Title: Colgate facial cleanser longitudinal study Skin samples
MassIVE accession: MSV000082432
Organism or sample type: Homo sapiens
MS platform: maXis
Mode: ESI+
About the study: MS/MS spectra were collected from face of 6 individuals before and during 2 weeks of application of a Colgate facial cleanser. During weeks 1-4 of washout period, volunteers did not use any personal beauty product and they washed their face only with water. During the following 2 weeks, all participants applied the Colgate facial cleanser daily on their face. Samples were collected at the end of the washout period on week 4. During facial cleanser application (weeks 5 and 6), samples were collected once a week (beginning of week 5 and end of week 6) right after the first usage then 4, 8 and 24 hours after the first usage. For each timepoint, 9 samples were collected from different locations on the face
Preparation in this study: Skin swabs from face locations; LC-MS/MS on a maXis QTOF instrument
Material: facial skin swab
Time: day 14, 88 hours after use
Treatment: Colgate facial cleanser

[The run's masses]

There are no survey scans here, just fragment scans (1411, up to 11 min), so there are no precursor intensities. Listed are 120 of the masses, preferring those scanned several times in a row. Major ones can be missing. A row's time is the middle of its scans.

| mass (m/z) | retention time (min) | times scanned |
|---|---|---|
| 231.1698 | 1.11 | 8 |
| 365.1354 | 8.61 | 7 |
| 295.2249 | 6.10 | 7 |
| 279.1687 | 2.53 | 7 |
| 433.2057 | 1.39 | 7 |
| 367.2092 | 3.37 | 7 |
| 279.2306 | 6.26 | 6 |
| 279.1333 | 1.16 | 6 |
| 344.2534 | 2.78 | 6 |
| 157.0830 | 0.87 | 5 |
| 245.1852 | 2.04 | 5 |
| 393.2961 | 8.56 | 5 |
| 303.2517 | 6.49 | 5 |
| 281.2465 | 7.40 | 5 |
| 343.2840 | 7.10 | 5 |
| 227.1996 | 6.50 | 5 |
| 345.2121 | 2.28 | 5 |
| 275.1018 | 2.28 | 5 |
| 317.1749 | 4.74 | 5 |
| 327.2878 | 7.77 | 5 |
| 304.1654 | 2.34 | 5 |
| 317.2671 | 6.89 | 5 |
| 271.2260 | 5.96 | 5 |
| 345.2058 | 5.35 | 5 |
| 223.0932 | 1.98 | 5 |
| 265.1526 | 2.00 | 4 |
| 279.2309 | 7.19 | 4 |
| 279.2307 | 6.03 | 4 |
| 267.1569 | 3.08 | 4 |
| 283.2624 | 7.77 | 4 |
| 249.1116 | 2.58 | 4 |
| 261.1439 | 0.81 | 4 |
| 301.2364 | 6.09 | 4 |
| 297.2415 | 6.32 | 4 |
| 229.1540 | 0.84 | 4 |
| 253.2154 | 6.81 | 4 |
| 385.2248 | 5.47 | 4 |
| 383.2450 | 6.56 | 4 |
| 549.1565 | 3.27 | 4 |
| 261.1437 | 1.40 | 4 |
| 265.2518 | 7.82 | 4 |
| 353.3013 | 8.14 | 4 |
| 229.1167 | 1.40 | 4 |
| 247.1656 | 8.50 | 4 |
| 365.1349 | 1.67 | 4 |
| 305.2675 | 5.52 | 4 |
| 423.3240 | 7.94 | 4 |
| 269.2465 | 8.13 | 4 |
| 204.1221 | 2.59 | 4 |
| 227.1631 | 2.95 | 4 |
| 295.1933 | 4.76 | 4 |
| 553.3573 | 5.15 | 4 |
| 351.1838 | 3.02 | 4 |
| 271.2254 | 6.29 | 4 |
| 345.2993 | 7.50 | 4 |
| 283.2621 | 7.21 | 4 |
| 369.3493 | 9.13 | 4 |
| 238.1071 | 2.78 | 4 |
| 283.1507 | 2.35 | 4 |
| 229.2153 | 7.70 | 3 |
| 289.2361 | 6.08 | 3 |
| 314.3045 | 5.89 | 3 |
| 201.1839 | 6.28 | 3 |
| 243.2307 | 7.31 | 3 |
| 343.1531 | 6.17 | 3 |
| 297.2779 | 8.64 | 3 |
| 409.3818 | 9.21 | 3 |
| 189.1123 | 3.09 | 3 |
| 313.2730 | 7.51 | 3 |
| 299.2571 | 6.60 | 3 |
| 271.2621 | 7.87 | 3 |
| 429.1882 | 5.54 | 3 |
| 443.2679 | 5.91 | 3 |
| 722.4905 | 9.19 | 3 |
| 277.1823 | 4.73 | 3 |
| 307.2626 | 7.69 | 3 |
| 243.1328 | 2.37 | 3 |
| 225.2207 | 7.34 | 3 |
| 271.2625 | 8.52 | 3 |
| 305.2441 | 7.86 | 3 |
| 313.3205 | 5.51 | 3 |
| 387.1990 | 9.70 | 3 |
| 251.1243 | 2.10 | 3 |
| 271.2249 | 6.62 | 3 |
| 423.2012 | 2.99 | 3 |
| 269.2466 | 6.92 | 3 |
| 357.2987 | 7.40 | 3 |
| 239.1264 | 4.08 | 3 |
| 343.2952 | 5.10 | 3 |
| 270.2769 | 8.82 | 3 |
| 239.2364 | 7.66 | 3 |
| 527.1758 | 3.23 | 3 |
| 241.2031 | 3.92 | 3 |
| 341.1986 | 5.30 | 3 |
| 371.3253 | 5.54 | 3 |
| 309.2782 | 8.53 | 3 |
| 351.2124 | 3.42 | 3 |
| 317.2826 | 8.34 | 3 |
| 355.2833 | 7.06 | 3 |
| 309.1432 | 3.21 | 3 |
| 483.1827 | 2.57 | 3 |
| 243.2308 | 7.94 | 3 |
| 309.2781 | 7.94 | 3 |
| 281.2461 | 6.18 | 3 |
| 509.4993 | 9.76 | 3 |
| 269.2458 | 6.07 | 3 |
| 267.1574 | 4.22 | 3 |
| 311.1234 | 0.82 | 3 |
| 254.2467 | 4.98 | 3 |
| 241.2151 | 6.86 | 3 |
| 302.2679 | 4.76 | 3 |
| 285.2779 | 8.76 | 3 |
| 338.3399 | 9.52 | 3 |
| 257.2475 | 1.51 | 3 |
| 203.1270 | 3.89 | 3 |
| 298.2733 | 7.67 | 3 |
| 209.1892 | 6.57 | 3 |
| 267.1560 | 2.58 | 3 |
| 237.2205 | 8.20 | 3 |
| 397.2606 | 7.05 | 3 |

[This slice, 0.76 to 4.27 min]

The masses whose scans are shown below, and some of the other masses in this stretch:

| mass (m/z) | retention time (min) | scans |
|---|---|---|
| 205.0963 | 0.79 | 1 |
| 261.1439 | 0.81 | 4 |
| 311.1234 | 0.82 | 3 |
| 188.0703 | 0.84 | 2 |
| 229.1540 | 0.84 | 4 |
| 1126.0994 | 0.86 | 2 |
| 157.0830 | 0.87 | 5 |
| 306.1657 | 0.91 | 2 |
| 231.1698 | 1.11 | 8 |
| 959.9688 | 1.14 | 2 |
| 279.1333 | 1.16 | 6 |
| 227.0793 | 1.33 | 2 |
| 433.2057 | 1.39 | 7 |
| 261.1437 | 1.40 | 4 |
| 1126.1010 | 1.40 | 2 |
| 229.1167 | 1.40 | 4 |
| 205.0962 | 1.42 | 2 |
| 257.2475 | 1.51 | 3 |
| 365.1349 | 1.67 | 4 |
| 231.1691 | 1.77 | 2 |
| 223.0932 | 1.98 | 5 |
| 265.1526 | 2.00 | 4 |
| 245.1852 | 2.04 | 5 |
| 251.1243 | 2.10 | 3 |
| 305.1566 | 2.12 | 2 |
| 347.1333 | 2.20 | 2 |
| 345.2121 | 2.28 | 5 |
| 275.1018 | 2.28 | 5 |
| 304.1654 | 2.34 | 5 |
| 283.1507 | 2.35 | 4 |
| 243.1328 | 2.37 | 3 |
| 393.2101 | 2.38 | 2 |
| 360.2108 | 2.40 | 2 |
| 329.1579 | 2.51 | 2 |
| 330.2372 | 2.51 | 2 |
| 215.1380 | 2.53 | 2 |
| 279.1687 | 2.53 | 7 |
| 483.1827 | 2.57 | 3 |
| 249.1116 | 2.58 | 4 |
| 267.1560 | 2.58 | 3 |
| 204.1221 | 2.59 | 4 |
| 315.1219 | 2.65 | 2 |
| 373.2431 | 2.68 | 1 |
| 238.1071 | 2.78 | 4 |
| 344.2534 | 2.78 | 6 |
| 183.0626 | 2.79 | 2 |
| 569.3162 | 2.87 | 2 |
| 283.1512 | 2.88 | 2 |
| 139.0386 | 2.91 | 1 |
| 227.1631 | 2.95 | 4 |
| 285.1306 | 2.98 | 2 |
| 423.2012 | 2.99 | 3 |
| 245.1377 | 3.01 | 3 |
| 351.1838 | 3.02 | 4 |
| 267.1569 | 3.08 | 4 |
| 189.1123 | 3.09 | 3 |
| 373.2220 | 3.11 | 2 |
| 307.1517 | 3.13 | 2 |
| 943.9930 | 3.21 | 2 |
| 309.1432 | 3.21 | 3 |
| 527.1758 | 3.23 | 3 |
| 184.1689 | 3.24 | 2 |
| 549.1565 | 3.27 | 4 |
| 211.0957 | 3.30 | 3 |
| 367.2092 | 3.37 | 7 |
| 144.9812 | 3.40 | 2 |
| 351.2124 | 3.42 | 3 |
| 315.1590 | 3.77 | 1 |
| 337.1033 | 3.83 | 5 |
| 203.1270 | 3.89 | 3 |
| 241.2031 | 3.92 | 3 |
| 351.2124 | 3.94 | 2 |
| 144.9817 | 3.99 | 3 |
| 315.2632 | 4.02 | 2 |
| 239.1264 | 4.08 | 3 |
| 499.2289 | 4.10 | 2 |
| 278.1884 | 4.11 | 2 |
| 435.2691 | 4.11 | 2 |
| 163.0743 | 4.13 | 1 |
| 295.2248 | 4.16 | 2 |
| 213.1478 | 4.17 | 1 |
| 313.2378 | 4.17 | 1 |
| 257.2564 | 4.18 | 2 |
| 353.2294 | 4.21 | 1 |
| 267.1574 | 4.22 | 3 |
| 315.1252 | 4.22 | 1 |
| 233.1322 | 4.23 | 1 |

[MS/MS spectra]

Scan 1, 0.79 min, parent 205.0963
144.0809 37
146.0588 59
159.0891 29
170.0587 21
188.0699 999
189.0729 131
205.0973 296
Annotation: The ion is C11H13N2O2+. Likely class: Indoles and derivatives.
Peak assignments: 205.0973: C11H13N2O2+ (precursor) | 188.0699: C11H10NO2+ (loss of NH3) | 146.0588: C9H8NO+ (loss of C2H5NO)

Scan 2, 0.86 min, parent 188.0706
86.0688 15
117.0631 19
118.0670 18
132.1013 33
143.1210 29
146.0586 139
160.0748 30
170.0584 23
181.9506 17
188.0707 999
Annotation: The ion is C11H10NO2+.
Peak assignments: 188.0707: C11H10NO2+ (precursor) | 170.0584: C11H8NO+ (loss of H2O) | 160.0748: C10H10NO+ (loss of CO) | 146.0586: C9H8NO+ (loss of C2H2O)

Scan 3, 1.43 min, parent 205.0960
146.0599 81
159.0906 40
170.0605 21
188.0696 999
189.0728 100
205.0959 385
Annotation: Tryptophan, C11H12N2O2, [M+H]+, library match (level 2). SMILES c1(CC(N)C(=O)O)c[nH]c2ccccc12 The spectrum does not separate it from O=C(O)CNCc1c[nH]c2ccccc12. Class: Indoles and derivatives.
Peak assignments: 205.0959: C11H13N2O2+ (precursor) | 188.0696: C11H10NO2+ (loss of NH3) | 170.0605: C11H8NO+ (loss of H2O + NH3) | 159.0906: C10H11N2+ (loss of CH2O2) | 146.0599: C9H8NO+ (loss of C2H5NO)

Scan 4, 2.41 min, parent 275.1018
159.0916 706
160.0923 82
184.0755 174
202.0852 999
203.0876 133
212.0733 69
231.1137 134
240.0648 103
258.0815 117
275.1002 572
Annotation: Ion C14H15N2O4+, likely [M+H]+ of C14H14N2O4; structure open. Likely class: Harmala alkaloids.
Possible structures for C14H14N2O4 [M+H]+ (probability): CC1(C(=O)O)NC(C(=O)O)Cc2c1[nH]c1ccccc21: 23% | O=C(O)CC1NC(C(=O)O)Cc2c1[nH]c1ccccc21 (in silico): 10% | not listed: 67%
Peak assignments: 275.1002: C14H15N2O4+ (precursor) | 240.0648: C14H10NO3+ (loss of H2O + NH3) | 231.1137: C13H15N2O2+ (loss of CO2) | 202.0852: C12H12NO2+ (loss of C2H3NO2) | 184.0755: C12H10NO+ (loss of C2H5NO3) | 159.0916: C10H11N2+ (loss of C4H4O4)

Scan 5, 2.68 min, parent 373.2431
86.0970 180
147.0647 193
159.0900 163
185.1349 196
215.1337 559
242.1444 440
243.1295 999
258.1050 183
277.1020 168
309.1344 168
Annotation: Ion formula probably C17H33N4O5+. The call may need more than this one scan.

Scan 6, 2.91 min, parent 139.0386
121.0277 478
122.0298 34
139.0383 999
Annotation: The ion is C7H7O3+.
Possible structures for C7H6O3 [M+H]+ (probability): Salicylic acid, O=C(O)c1ccccc1O: 13% | 6-hydroxy-5-oxocyclohexa-1,3-diene-1-carbaldehyde, O=CC1=CC=CC(=O)C1O: 4% | not listed: 83%
Peak assignments: 139.0383: C7H7O3+ (precursor) | 121.0277: C7H5O2+ (loss of H2O)

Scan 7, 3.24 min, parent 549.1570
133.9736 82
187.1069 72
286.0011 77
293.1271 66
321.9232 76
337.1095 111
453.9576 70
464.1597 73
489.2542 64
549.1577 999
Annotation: Ion formula probably C24H30NaO13+. A better scan would help confirm this.

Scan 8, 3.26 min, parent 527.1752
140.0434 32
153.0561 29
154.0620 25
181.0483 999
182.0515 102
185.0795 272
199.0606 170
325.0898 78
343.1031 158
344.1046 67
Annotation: [M+H]+ of C24H30O13; a weak lead is COc1cc(C(=O)OCC2OC(Oc3cc(OC)c(OC)c(OC)c3)C(O)C(O)C2O)cc(OC)c1O or something close to it. Likely class: Tannins.
Possible structures for C24H30O13 [M+H]+ (probability): COc1cc(C(=O)OCC2OC(Oc3cc(OC)c(OC)c(OC)c3)C(O)C(O)C2O)cc(OC)c1O: 12% | COc1cc(OC)c(OC2OC(COC(=O)c3cc(OC)c(O)c(OC)c3)C(O)C(O)C2O)c(OC)c1 (in silico): 4% | not listed: 84%
Peak assignments: 343.1031: C15H19O9+ (loss of C9H12O4) | 325.0898: C15H17O8+ | 199.0606: C9H11O5+ | 185.0795: C9H13O4+ | 181.0483: C9H9O4+

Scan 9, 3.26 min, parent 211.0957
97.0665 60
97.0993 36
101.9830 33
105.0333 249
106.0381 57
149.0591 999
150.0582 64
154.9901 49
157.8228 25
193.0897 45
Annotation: [M+H]+ of C11H14O4, probably 2-(2-Hydroxyethoxy)ethyl benzoate, O=C(OCCOCCO)c1ccccc1. A better scan would help confirm this.
Possible structures for C11H14O4 [M+H]+ (probability): 2-(2-Hydroxyethoxy)ethyl benzoate, O=C(OCCOCCO)c1ccccc1: 77% | not listed: 23%
Peak assignments: 149.0591: C9H9O2+ (*CCOC(=O)c1ccccc1) | 105.0333: C7H5O+ benzoyl

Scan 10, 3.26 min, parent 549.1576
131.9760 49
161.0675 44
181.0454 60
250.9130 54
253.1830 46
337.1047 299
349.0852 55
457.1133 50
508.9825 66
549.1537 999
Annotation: Comes out with scan 8, and the two masses fit one molecule, C24H30O13, as [M+H]+ there and [M+Na]+ here. So this ion is probably C24H30NaO13+.

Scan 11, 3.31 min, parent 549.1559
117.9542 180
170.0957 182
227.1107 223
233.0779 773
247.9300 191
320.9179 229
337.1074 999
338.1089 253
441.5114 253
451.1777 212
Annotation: Elutes with scan 8, and the two masses fit one molecule, C24H30O13, as [M+H]+ there and [M+Na]+ here. So this ion is probably C24H30NaO13+.

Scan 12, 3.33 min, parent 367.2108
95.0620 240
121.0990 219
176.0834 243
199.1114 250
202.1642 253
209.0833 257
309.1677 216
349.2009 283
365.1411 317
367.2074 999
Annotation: Ion formula probably C18H32NaO6+. A better scan would help confirm this.

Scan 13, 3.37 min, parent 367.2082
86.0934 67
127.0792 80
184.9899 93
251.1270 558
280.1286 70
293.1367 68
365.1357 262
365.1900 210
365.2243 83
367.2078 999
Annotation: Ion formula probably C18H32NaO6+.

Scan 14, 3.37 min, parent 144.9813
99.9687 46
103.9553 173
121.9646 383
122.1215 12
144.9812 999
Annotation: Ion formula probably C2H7ClO3P+.

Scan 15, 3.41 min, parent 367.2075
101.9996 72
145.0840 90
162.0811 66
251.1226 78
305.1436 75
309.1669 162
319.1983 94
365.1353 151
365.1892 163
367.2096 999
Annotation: No formula scored well. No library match.

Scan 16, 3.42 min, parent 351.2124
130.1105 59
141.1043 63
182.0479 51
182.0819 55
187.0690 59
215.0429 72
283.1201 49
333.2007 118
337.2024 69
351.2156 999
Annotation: Ion formula probably C18H32NaO5+. Another ion of the same compound would help confirm this.

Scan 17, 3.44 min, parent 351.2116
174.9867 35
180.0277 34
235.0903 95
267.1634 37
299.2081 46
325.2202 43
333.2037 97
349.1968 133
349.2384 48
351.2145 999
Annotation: Ion formula probably C18H32NaO5+. Another ion of the same compound would help confirm this.

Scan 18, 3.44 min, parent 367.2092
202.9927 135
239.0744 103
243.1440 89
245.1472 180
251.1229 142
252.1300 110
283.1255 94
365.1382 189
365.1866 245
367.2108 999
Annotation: Ion formula probably C18H32NaO6+. A better scan would help confirm this.

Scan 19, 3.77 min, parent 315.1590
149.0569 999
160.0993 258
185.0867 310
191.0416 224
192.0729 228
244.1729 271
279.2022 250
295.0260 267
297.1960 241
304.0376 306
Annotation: The ion is C19H23O4+. A better scan would help confirm this. Much of the strong signal is not assigned to this ion.

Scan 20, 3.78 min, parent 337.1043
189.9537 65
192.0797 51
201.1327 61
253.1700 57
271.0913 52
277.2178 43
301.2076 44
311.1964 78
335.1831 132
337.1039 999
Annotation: Ion formula probably C18H18NaO5+. Another ion of the same compound would help confirm this.

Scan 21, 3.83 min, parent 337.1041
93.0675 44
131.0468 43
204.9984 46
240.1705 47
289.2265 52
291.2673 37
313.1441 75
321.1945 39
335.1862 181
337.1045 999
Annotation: The ion is C18H18NaO5+. Another ion of the same compound would help confirm this.

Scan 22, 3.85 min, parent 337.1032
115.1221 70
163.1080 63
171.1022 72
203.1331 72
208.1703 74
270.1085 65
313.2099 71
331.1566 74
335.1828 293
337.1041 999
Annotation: Ion formula probably C18H18NaO5+. Another ion of the same compound would help confirm this.

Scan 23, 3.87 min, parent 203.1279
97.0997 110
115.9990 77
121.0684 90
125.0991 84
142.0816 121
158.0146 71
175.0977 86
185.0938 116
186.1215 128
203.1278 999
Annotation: The ion is C10H19O4+. A better scan would help confirm this.

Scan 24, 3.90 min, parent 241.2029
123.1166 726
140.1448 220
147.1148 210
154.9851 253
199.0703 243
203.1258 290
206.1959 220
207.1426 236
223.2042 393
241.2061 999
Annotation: No formula scored well. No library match.

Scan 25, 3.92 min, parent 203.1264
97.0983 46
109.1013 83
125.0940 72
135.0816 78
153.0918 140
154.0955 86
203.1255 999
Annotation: The ion is C10H19O4+. A better scan would help confirm this.

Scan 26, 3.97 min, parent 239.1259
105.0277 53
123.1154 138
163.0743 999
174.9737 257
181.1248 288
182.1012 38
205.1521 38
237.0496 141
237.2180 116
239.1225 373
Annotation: Ion C13H19O4+, likely [M+H]+ of C13H18O4; structure open. Likely class: Benzene and substituted derivatives. A better scan would help confirm this.
Peak assignments: 163.0743: C10H11O2+ (loss of C3H8O2) | 123.1154: C9H15+ (loss of C4H4O4)

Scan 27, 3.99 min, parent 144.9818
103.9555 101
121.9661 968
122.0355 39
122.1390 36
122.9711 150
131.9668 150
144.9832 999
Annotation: Ion formula probably C5H2N2NaS+. A better scan would help confirm this. Much of the strong signal is not assigned to this ion.

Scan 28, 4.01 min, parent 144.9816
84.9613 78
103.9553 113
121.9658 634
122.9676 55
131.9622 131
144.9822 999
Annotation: Likely inorganic or metal-containing ion.

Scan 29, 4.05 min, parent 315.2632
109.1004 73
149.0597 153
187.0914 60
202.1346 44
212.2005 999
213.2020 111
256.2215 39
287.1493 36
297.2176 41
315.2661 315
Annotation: Tentatively carboxymethyl-[3-(decanoylamino)propyl]-dimethylazanium, CCCCCCCCCC(=O)NCCC[N+](C)(C)CC(=O)O (C17H34N2O3, [M+H]+). A better scan would help confirm this.
Possible structures for C17H35N2O3 [M+H]+ (probability): carboxymethyl-[3-(decanoylamino)propyl]-dimethylazanium, CCCCCCCCCC(=O)NCCC[N+](C)(C)CC(=O)O: 68% | not listed: 32%
Peak assignments: 315.2661: C17H35N2O3+ (precursor) | 212.2005: C13H26NO+ (loss of C4H9NO2) | 149.0597: C9H9O2+ | 109.1004: C8H13+

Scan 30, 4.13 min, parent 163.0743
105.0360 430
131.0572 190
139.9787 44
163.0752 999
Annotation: Ion formula probably C10H11O2+.

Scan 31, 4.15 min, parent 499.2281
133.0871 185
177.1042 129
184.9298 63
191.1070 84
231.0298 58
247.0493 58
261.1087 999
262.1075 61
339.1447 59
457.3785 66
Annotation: Comes out with scan 26, and the two masses fit one molecule, C13H18O4, as [M+H]+ there and [2M+Na]+ here. That would make the ion C26H36NaO8+.
Peak assignments: 339.1447: C17H23O7+ (loss of C9H13NaO) | 261.1087: C13H18NaO4+ | 231.0298: C12H7O5+ | 191.1070: C12H15O2+

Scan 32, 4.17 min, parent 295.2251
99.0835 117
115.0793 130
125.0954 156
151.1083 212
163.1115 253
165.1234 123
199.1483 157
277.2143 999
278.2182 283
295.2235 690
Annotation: Ion C18H31O3+, likely [M+H]+ of C18H30O3; structure open.
Possible structures for C18H30O3 [M+H]+ (probability): 8-(5-hexylfuran-2-yl)octanoic acid, CCCCCCc1ccc(CCCCCCCC(=O)O)o1: 7% | not listed: 93%
Peak assignments: 295.2235: C18H31O3+ (precursor) | 277.2143: C18H29O2+ (loss of H2O) | 199.1483: C15H19+ | 163.1115: C11H15O+ (loss of C7H16O2) | 125.0954: C8H13O+ (loss of C10H18O2)

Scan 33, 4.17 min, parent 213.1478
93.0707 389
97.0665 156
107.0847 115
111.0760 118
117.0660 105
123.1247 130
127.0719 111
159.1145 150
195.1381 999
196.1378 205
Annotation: Ion C12H21O3+, likely [M+H]+ of C12H20O3; structure open.
Peak assignments: 195.1381: C12H19O2+ (loss of H2O) | 107.0847: C8H11+ (loss of C4H10O3) | 93.0707: C7H9+ (loss of C5H12O3)

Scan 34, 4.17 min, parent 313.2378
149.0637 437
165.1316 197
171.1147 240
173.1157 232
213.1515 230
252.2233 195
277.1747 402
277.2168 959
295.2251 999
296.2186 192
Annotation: Ion C18H33O4+, likely [M+H]+ of C18H32O4; structure open. Much of the strong signal is not assigned to this ion.

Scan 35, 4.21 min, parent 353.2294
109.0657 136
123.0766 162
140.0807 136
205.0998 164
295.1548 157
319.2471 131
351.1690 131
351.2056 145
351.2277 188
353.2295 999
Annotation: Ion formula probably C20H33O5+. A better scan would help confirm this.

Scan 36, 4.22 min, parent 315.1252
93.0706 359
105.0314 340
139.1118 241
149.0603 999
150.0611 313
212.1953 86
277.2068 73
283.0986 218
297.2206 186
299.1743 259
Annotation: Neutral losses: CH4O to 283.0986. Fragments with one fitting formula: 93.0706 C7H9+. No formula scored well. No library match.

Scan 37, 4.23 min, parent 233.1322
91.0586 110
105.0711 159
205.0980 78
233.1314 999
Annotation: The ion is C18H17+. A better scan would help confirm this.

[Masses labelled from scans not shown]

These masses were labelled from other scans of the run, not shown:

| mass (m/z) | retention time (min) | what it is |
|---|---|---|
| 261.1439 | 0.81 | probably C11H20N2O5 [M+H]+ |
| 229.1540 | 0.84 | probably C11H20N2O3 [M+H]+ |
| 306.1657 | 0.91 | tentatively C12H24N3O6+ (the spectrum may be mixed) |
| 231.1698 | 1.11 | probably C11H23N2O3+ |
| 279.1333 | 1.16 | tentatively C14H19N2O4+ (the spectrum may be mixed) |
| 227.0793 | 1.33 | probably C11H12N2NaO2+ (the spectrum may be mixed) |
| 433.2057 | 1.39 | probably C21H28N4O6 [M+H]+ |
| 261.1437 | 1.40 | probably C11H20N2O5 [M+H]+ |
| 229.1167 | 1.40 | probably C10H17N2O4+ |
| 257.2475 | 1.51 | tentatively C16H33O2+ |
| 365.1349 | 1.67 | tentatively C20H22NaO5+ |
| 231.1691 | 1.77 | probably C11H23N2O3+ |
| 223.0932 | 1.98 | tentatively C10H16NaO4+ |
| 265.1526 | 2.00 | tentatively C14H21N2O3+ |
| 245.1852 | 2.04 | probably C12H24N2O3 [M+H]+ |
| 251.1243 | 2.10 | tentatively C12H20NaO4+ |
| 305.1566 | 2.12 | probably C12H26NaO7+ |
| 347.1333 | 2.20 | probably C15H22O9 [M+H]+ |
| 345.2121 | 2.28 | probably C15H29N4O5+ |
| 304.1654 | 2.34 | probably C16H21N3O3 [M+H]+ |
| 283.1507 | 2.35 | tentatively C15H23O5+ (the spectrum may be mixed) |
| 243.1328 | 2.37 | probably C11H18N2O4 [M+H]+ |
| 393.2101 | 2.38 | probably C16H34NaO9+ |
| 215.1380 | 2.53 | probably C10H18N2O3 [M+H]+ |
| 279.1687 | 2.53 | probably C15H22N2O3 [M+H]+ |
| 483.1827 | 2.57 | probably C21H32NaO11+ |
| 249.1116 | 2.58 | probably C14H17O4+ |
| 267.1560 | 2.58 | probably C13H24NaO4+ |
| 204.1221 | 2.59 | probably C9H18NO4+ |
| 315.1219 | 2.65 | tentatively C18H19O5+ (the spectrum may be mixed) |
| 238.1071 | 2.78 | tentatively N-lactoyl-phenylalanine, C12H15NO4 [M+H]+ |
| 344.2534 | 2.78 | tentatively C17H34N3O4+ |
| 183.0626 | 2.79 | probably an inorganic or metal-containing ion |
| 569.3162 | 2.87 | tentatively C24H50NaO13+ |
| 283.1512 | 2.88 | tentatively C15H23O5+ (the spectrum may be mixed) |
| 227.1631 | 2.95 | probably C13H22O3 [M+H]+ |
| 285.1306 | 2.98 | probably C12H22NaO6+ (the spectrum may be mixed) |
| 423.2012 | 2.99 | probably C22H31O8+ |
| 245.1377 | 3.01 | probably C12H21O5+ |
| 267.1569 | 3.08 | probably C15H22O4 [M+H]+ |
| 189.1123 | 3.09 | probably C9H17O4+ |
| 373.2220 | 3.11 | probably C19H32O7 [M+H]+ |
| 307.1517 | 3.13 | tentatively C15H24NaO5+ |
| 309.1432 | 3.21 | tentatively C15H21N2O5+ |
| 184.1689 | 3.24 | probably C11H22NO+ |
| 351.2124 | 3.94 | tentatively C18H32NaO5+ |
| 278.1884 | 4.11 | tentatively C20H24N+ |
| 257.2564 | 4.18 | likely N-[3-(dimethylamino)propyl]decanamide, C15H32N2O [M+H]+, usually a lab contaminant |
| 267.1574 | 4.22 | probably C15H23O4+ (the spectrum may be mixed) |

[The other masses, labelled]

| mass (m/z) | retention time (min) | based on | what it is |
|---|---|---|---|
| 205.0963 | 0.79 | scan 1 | C11H13N2O2+ |
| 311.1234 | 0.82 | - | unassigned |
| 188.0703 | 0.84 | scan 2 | C11H10NO2+ |
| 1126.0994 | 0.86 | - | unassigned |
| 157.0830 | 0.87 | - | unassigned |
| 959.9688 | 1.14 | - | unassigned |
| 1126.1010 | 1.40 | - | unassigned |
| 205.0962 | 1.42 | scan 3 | putatively Tryptophan or an isomer, C11H12N2O2 [M+H]+ |
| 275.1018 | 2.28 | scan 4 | probably C14H14N2O4 [M+H]+ |
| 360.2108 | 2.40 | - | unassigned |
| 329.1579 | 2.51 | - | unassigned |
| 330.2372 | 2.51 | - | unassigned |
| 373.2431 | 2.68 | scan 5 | tentatively C17H33N4O5+ |
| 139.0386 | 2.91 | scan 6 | C7H7O3+ |
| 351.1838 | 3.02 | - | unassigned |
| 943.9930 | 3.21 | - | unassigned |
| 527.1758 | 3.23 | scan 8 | tentatively COc1cc(C(=O)OCC2OC(Oc3cc(OC)c(OC)c(OC)c3)C(O)C(O)C2O)cc(OC)c1O or an isomer, C24H30O13 [M+H]+ |
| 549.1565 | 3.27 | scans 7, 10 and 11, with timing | probably [M+Na]+ of the molecule that gives 527.1758 (C24H30O13) |
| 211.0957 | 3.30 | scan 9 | likely 2-(2-Hydroxyethoxy)ethyl benzoate, C11H14O4 [M+H]+, usually a lab contaminant |
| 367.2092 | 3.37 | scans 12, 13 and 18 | tentatively C18H32NaO6+ |
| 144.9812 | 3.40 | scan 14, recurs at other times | tentatively C2H7ClO3P+ (perhaps background, or a peak's tail) |
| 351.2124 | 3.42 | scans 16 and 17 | tentatively C18H32NaO5+ |
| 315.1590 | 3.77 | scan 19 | probably C19H23O4+ (the spectrum may be mixed) |
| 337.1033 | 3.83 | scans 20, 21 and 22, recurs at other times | tentatively C18H18NaO5+ (perhaps background, or a peak's tail) |
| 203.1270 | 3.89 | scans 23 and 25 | probably C10H19O4+ |
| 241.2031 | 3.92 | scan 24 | unassigned |
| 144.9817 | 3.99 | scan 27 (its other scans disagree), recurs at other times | tentatively C5H2N2NaS+ (the spectrum may be mixed) (perhaps background, or a peak's tail) |
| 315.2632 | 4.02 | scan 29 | tentatively carboxymethyl-[3-(decanoylamino)propyl]-dimethylazanium, C17H34N2O3 [M+H]+, usually a lab contaminant |
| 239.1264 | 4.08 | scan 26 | probably C13H18O4 [M+H]+ |
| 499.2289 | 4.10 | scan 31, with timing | probably [2M+Na]+ of the molecule that gives 239.1264 (C13H18O4) |
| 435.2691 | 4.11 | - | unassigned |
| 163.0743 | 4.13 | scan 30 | tentatively C10H11O2+ |
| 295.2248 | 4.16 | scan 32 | probably C18H30O3 [M+H]+ |
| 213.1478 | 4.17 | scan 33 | probably C12H20O3 [M+H]+ |
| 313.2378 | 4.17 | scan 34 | probably C18H32O4 [M+H]+ (the spectrum may be mixed) |
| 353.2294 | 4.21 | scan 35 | tentatively C20H33O5+ |
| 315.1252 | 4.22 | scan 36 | unassigned |
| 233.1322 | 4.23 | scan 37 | probably C18H17+ |

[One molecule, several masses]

- At 3.23 min, 2 masses probably come from one molecule, tentatively COc1cc(C(=O)OCC2OC(Oc3cc(OC)c(OC)c(OC)c3)C(O)C(O)C2O)cc(OC)c1O or an isomer (C24H30O13): 527.1758 [M+H]+ and 549.1565 [M+Na]+.
- At 4.08 min, 2 masses probably come from one molecule, C13H18O4: 239.1264 [M+H]+ and 499.2289 [2M+Na]+.